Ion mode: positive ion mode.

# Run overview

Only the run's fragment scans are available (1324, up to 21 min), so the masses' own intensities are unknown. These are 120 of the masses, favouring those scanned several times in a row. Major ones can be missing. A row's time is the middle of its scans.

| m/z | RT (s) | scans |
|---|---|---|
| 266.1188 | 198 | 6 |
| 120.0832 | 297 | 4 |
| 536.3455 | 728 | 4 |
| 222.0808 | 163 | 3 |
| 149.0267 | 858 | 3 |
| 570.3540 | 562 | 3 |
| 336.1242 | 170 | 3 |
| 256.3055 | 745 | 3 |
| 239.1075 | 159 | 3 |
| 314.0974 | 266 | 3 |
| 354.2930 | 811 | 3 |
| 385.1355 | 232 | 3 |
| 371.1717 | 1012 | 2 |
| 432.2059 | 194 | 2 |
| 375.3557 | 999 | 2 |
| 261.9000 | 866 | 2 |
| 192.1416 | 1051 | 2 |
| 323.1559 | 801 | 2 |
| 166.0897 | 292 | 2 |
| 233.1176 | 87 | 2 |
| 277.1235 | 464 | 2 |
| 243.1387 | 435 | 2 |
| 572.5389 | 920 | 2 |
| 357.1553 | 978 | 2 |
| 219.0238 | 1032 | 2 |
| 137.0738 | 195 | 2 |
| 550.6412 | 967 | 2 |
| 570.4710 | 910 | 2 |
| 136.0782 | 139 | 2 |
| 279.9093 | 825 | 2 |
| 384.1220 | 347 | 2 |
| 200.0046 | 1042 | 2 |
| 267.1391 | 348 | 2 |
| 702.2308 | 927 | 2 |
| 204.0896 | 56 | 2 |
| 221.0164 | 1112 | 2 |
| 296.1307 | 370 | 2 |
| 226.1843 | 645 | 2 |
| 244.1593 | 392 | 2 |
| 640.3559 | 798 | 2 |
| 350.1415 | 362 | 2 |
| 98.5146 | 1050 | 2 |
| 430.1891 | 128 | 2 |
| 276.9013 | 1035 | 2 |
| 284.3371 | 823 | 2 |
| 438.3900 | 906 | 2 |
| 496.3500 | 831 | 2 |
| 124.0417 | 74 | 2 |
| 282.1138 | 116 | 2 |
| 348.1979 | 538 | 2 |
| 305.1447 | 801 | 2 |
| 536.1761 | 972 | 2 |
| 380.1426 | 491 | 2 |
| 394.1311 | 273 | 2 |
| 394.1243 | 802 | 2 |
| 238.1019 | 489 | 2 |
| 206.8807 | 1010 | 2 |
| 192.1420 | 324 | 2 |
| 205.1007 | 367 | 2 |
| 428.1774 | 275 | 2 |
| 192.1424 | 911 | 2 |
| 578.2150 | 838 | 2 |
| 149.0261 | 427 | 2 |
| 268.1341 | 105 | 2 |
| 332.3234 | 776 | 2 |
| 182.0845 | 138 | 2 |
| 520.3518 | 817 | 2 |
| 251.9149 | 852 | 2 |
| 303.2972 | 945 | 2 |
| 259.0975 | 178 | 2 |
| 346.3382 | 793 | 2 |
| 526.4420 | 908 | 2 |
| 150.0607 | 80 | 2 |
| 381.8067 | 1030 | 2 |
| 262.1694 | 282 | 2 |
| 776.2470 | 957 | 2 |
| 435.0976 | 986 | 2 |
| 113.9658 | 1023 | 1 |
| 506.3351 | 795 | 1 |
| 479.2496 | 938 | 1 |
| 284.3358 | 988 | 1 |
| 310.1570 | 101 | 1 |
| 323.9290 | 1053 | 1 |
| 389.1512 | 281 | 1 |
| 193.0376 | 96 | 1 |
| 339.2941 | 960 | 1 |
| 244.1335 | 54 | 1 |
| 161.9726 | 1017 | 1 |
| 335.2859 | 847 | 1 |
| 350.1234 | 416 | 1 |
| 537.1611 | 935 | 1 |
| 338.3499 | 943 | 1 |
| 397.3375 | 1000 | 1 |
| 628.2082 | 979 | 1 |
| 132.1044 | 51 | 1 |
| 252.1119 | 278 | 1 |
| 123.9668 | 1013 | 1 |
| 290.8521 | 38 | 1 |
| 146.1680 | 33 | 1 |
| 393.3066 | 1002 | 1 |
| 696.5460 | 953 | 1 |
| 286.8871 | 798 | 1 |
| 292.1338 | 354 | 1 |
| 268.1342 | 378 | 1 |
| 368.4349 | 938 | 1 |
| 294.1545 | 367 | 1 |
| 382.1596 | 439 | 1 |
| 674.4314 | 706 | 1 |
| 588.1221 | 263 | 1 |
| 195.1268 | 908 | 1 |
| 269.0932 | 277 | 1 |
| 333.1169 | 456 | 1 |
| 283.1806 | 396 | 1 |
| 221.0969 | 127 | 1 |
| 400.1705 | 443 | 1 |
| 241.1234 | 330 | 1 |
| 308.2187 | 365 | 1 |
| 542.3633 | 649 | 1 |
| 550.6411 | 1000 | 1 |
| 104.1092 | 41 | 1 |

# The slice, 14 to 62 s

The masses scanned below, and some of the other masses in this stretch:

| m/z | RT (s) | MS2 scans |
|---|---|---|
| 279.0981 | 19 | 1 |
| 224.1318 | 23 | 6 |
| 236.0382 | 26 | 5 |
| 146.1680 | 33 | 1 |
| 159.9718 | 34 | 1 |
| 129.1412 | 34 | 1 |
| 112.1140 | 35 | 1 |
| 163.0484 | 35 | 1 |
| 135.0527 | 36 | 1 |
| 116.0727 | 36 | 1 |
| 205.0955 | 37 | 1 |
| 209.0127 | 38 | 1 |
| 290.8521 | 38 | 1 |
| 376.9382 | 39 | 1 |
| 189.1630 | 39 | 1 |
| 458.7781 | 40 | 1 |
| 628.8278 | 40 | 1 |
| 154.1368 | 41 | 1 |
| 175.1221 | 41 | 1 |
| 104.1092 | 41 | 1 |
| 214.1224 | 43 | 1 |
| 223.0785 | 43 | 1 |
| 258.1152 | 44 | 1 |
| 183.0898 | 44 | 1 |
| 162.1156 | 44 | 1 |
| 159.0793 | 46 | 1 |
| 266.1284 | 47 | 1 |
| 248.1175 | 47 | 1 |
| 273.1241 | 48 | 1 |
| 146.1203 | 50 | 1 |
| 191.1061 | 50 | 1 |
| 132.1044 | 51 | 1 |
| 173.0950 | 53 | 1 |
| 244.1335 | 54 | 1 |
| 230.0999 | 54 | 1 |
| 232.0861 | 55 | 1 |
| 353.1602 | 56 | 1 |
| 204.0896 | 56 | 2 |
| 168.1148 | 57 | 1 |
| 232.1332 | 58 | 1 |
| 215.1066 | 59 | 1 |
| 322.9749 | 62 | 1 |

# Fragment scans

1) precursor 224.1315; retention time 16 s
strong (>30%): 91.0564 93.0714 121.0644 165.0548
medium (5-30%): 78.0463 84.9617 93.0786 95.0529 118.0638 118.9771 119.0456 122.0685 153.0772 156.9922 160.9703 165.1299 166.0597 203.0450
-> Peaks explained: 165.0548 C9H9O3+, 121.0644 C8H9O+, 118.0638 C8H8N+, 93.0714 C7H9+. Ion formula probably C12H18NO3+. Estimated probability 0.74.

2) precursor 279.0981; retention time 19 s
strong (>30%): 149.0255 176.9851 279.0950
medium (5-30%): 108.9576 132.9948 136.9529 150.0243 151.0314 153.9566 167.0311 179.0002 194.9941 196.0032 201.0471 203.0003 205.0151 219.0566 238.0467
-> Likely metal adduct ion. Estimated probability 0.58.

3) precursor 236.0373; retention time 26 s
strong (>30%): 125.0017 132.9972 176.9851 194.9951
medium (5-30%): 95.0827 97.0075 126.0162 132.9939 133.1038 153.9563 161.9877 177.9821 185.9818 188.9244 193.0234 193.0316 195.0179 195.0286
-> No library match. No confident formula. Mass differences fit HNCO to 193.0316.

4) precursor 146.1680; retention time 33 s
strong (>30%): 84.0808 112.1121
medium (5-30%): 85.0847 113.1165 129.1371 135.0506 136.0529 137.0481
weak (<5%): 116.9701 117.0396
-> C7H20N3+; most likely C7H19N3 as [M+H]+. No structure assigned. Some main peaks are unassigned, so the spectrum may be mixed.

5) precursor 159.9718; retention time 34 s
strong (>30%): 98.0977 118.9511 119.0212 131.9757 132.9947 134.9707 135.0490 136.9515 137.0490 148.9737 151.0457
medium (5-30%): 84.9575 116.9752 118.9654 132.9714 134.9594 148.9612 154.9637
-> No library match. No confident formula. Mass differences fit CO to 131.9757.

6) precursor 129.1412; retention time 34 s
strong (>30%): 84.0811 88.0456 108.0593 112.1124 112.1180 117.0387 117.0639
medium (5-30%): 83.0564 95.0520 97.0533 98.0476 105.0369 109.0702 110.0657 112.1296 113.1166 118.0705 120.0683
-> Elutes with scan 4, and the two masses fit one molecule, C7H19N3, as [M+H]+ there and [M+H-NH3]+ here. So this ion is probably C7H17N2+.

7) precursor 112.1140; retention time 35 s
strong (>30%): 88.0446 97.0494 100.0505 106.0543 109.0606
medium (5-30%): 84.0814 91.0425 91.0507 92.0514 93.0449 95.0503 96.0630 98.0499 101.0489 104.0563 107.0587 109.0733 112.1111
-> Ion formula probably C7H14N+. This scan alone may not settle the call. Some main peaks are unassigned, so the spectrum may be mixed.

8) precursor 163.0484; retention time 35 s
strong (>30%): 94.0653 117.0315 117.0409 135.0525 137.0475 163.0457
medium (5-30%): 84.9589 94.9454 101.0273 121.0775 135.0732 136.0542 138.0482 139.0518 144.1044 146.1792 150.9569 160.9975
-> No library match. No confident formula. Mass differences fit CO to 135.0525, CH2O2 to 117.0409.

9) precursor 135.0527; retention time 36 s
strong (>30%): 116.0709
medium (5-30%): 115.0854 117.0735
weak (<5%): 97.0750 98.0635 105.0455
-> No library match. No confident formula.

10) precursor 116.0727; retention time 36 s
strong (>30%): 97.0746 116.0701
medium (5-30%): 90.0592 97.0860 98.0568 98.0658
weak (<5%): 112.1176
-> Ion formula probably C5H10NO2+. This scan alone may not settle the call.

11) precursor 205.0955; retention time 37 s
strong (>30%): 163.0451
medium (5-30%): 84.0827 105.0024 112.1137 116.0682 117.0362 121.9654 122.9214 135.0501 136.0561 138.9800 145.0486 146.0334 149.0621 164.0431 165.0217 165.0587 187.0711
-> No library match. No confident formula. Small ions: 112.1137 C7H14N+, 84.0827 C5H10N+.

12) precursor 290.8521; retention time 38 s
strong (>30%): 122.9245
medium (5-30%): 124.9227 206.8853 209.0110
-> Likely inorganic or metal-containing ion. Estimated probability 0.80.

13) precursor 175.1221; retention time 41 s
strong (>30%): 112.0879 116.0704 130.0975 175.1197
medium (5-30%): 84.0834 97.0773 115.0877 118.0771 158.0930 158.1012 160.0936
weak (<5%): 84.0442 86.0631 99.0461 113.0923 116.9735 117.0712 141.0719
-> Assigned ions: 158.0930 C6H12N3O2+, 130.0975 C5H12N3O+, 116.0704 C5H10NO2+, 115.0877 C5H11N2O+, 112.0879 C5H10N3+, 97.0773 C5H9N2+. Likely Arginine, NC(N)=NCCCC(N)C(=O)O (C6H14N4O2, [M+H]+). Estimated probability 0.88. Class: Carboxylic acids and derivatives.
Ranked candidates for C6H14N4O2 [M+H]+:
- Arginine, NC(N)=NCCCC(N)C(=O)O 0.88
- something else 0.12

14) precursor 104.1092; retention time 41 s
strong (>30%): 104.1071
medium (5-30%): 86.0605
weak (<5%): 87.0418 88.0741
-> Ion formula probably C5H14NO+. This scan alone may not settle the call.

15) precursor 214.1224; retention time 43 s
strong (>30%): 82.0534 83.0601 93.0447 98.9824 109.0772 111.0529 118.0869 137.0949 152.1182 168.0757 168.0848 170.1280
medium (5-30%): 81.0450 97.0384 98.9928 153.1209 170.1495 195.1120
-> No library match. No confident formula.

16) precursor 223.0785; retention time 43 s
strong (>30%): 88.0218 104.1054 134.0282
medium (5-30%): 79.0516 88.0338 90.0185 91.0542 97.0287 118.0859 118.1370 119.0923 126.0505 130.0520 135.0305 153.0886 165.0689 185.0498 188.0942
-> Assigned ions: 134.0282 C4H8NO2S+, 104.1054 C5H14NO+, 88.0218 C3H6NS+. [M+H]+ of C7H14N2O4S; best candidate, uncertain: Cystathionine, NC(CCSCC(N)C(=O)O)C(=O)O. Estimated probability 0.56. Class: Carboxylic acids and derivatives.
Ranked candidates for C7H14N2O4S [M+H]+:
- Cystathionine, NC(CCSCC(N)C(=O)O)C(=O)O 0.56
- something else 0.44

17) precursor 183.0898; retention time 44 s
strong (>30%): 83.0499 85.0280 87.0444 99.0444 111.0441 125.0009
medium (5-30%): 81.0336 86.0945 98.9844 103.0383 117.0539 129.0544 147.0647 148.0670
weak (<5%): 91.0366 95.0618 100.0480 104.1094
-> Ion formula probably C6H15O6+. This scan alone may not settle the call. Estimated probability 0.80.

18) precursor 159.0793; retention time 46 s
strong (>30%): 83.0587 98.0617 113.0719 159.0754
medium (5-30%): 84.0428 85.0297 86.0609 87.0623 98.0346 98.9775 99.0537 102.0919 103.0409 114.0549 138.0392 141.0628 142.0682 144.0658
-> Ion formula probably C6H11N2O3+. Estimated probability 0.76.

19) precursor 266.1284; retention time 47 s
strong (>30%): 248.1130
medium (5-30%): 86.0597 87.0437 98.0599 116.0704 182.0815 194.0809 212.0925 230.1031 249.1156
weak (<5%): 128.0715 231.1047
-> Assigned ions: 248.1130 C10H18NO6+, 230.1031 C10H16NO5+. C10H20NO7+; most likely C10H19NO7 as [M+H]+. No structure assigned. Estimated probability 0.75.

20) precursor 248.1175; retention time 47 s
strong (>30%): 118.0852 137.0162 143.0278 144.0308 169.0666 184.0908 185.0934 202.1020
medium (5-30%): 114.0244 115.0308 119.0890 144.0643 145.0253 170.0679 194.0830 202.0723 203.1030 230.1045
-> Ion formula probably C10H18NO6+. This ion alone may not settle the call. Some main peaks are unassigned, so the spectrum may be mixed.

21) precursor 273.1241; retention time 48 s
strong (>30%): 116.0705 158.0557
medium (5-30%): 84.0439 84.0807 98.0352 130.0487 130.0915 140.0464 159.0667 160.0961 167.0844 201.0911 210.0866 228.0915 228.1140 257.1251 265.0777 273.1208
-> C10H17N4O5+; most likely C10H16N4O5 as [M+H]+. No structure assigned. This scan alone may not settle the call. Estimated probability 0.72.
Ranked candidates for C10H16N4O5 [M+H]+:
- NC(CCCN=C1NC(=O)C(CC(=O)O)N1)C(=O)O (in silico) 0.15
- something else 0.85

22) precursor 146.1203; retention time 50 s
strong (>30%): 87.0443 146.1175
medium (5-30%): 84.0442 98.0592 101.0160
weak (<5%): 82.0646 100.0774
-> Fragment formulas: 98.0592 C5H8NO+, 87.0443 C4H7O2+, 84.0442 C4H6NO+, 82.0646 C5H8N+. The ion is C7H16NO2+. Estimated probability 1.00.

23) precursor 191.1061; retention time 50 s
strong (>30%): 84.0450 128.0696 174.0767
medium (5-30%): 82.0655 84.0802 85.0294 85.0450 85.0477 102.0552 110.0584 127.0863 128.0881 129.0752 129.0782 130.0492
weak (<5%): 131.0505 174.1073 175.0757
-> C7H15N2O4+; most likely C7H14N2O4 as [M+H]+. No structure assigned. Estimated probability 0.89. Class: Carboxylic acids and derivatives. This scan alone may not settle the call.
Ranked candidates for C7H14N2O4 [M+H]+:
- n5-(2-hydroxyethyl)-l-glutamine, NC(CCC(=O)NCCO)C(=O)O 0.33
- something else 0.67

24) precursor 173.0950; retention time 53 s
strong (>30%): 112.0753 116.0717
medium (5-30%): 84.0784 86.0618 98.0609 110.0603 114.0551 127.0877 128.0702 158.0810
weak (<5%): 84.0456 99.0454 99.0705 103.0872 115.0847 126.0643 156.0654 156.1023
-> Fragment formulas: 128.0702 C6H10NO2+, 116.0717 C5H10NO2+, 114.0551 C5H8NO2+, 112.0753 C6H10NO+. C7H13N2O3+; most likely C7H12N2O3 as [M+H]+. No structure assigned. Estimated probability 0.88.

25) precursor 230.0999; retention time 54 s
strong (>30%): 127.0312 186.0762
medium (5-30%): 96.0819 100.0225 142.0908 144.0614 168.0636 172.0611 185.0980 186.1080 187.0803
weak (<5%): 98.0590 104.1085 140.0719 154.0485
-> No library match. No confident formula. Mass differences fit CO2 to 186.1080.

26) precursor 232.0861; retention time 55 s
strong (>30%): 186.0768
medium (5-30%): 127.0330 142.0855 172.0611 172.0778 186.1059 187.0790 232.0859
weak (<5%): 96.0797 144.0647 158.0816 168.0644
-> C9H14NO6+; most likely C9H13NO6 as [M+H]+. No structure assigned. Estimated probability 0.77. Class: Carboxylic acids and derivatives. This scan alone may not settle the call.

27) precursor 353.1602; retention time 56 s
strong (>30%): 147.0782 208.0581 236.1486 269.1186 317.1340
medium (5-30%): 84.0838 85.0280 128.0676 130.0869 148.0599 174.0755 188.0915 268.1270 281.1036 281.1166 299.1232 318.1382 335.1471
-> Fragments: 317.1340 C13H21N2O7+, 236.1486 C10H22NO5+, 147.0782 C5H11N2O3+. Ion formula probably C13H25N2O9+. Estimated probability 0.55.

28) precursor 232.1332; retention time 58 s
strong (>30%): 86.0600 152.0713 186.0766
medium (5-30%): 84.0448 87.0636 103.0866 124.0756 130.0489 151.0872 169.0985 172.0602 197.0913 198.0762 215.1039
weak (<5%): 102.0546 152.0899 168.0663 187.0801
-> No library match. Tentative formulas, best first: C9H18N3O4+ 0.63. If right, neutral C9H17N3O4, [M+H]+. Under C9H18N3O4+: fragment formulas: 186.0766 C8H12NO4+, 152.0713 C8H10NO2+, 86.0600 C4H8NO+, 84.0448 C4H6NO+. Mass differences fit NH3 to 215.1039.

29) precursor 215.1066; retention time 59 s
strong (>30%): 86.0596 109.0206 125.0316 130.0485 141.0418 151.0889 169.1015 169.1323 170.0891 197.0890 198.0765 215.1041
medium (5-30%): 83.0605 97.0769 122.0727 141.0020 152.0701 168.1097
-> Ion formula probably C9H15N2O4+. This scan alone may not settle the call.

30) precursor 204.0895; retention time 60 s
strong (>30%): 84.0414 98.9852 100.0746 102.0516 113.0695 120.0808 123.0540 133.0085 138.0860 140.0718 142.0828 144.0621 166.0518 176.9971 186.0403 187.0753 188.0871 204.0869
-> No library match. No confident formula. Mass differences fit CH2O2 + H2O to 140.0718.

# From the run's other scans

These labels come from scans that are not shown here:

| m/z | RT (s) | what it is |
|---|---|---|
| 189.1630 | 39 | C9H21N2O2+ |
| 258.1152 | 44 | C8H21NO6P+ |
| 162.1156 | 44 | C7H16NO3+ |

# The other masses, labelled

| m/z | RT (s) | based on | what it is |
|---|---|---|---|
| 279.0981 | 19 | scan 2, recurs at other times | probably a metal adduct ion (perhaps background, or a peak's tail) |
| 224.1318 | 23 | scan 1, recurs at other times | tentatively C12H18NO3+ (perhaps background, or a peak's tail) |
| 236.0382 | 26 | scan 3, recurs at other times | unknown (perhaps background, or a peak's tail) |
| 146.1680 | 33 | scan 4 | probably C7H19N3 [M+H]+ (the spectrum may be mixed) |
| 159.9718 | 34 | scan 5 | unknown |
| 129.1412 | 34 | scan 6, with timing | probably [M+H-NH3]+ of the molecule that gives 146.1680 (C7H19N3) |
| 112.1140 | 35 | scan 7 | tentatively C7H14N+ (the spectrum may be mixed) |
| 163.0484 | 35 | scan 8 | unknown |
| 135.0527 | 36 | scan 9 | unknown |
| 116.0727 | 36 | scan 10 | tentatively C5H10NO2+ |
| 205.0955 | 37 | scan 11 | unknown |
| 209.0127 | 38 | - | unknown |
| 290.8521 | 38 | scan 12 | probably an inorganic or metal-containing ion |
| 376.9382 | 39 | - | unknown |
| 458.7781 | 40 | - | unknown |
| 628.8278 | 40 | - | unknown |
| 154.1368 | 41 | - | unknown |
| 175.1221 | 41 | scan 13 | likely Arginine, C6H14N4O2 [M+H]+ |
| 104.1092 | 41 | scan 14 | tentatively C5H14NO+ |
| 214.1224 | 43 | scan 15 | unknown |
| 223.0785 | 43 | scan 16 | tentatively Cystathionine, C7H14N2O4S [M+H]+ |
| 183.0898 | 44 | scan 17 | tentatively C6H15O6+ |
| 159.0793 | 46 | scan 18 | tentatively C6H11N2O3+ |
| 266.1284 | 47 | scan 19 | probably C10H19NO7 [M+H]+ |
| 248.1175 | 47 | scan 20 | tentatively C10H18NO6+ (the spectrum may be mixed) |
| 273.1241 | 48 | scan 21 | probably C10H16N4O5 [M+H]+ |
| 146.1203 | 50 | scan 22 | C7H16NO2+ |
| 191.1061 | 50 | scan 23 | probably C7H14N2O4 [M+H]+ |
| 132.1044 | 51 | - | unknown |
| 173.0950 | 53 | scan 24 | probably C7H12N2O3 [M+H]+ |
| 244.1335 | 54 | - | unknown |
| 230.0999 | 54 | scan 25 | unknown |
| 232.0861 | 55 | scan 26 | probably C9H13NO6 [M+H]+ |
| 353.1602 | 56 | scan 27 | tentatively C13H25N2O9+ |
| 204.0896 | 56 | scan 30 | unknown |
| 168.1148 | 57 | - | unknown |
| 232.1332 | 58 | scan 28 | unknown |
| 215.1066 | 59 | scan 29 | tentatively C9H15N2O4+ |
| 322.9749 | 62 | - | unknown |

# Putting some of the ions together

- At 33 s, 2 masses probably come from one molecule, C7H19N3: 146.1680 [M+H]+ and 129.1412 [M+H-NH3]+.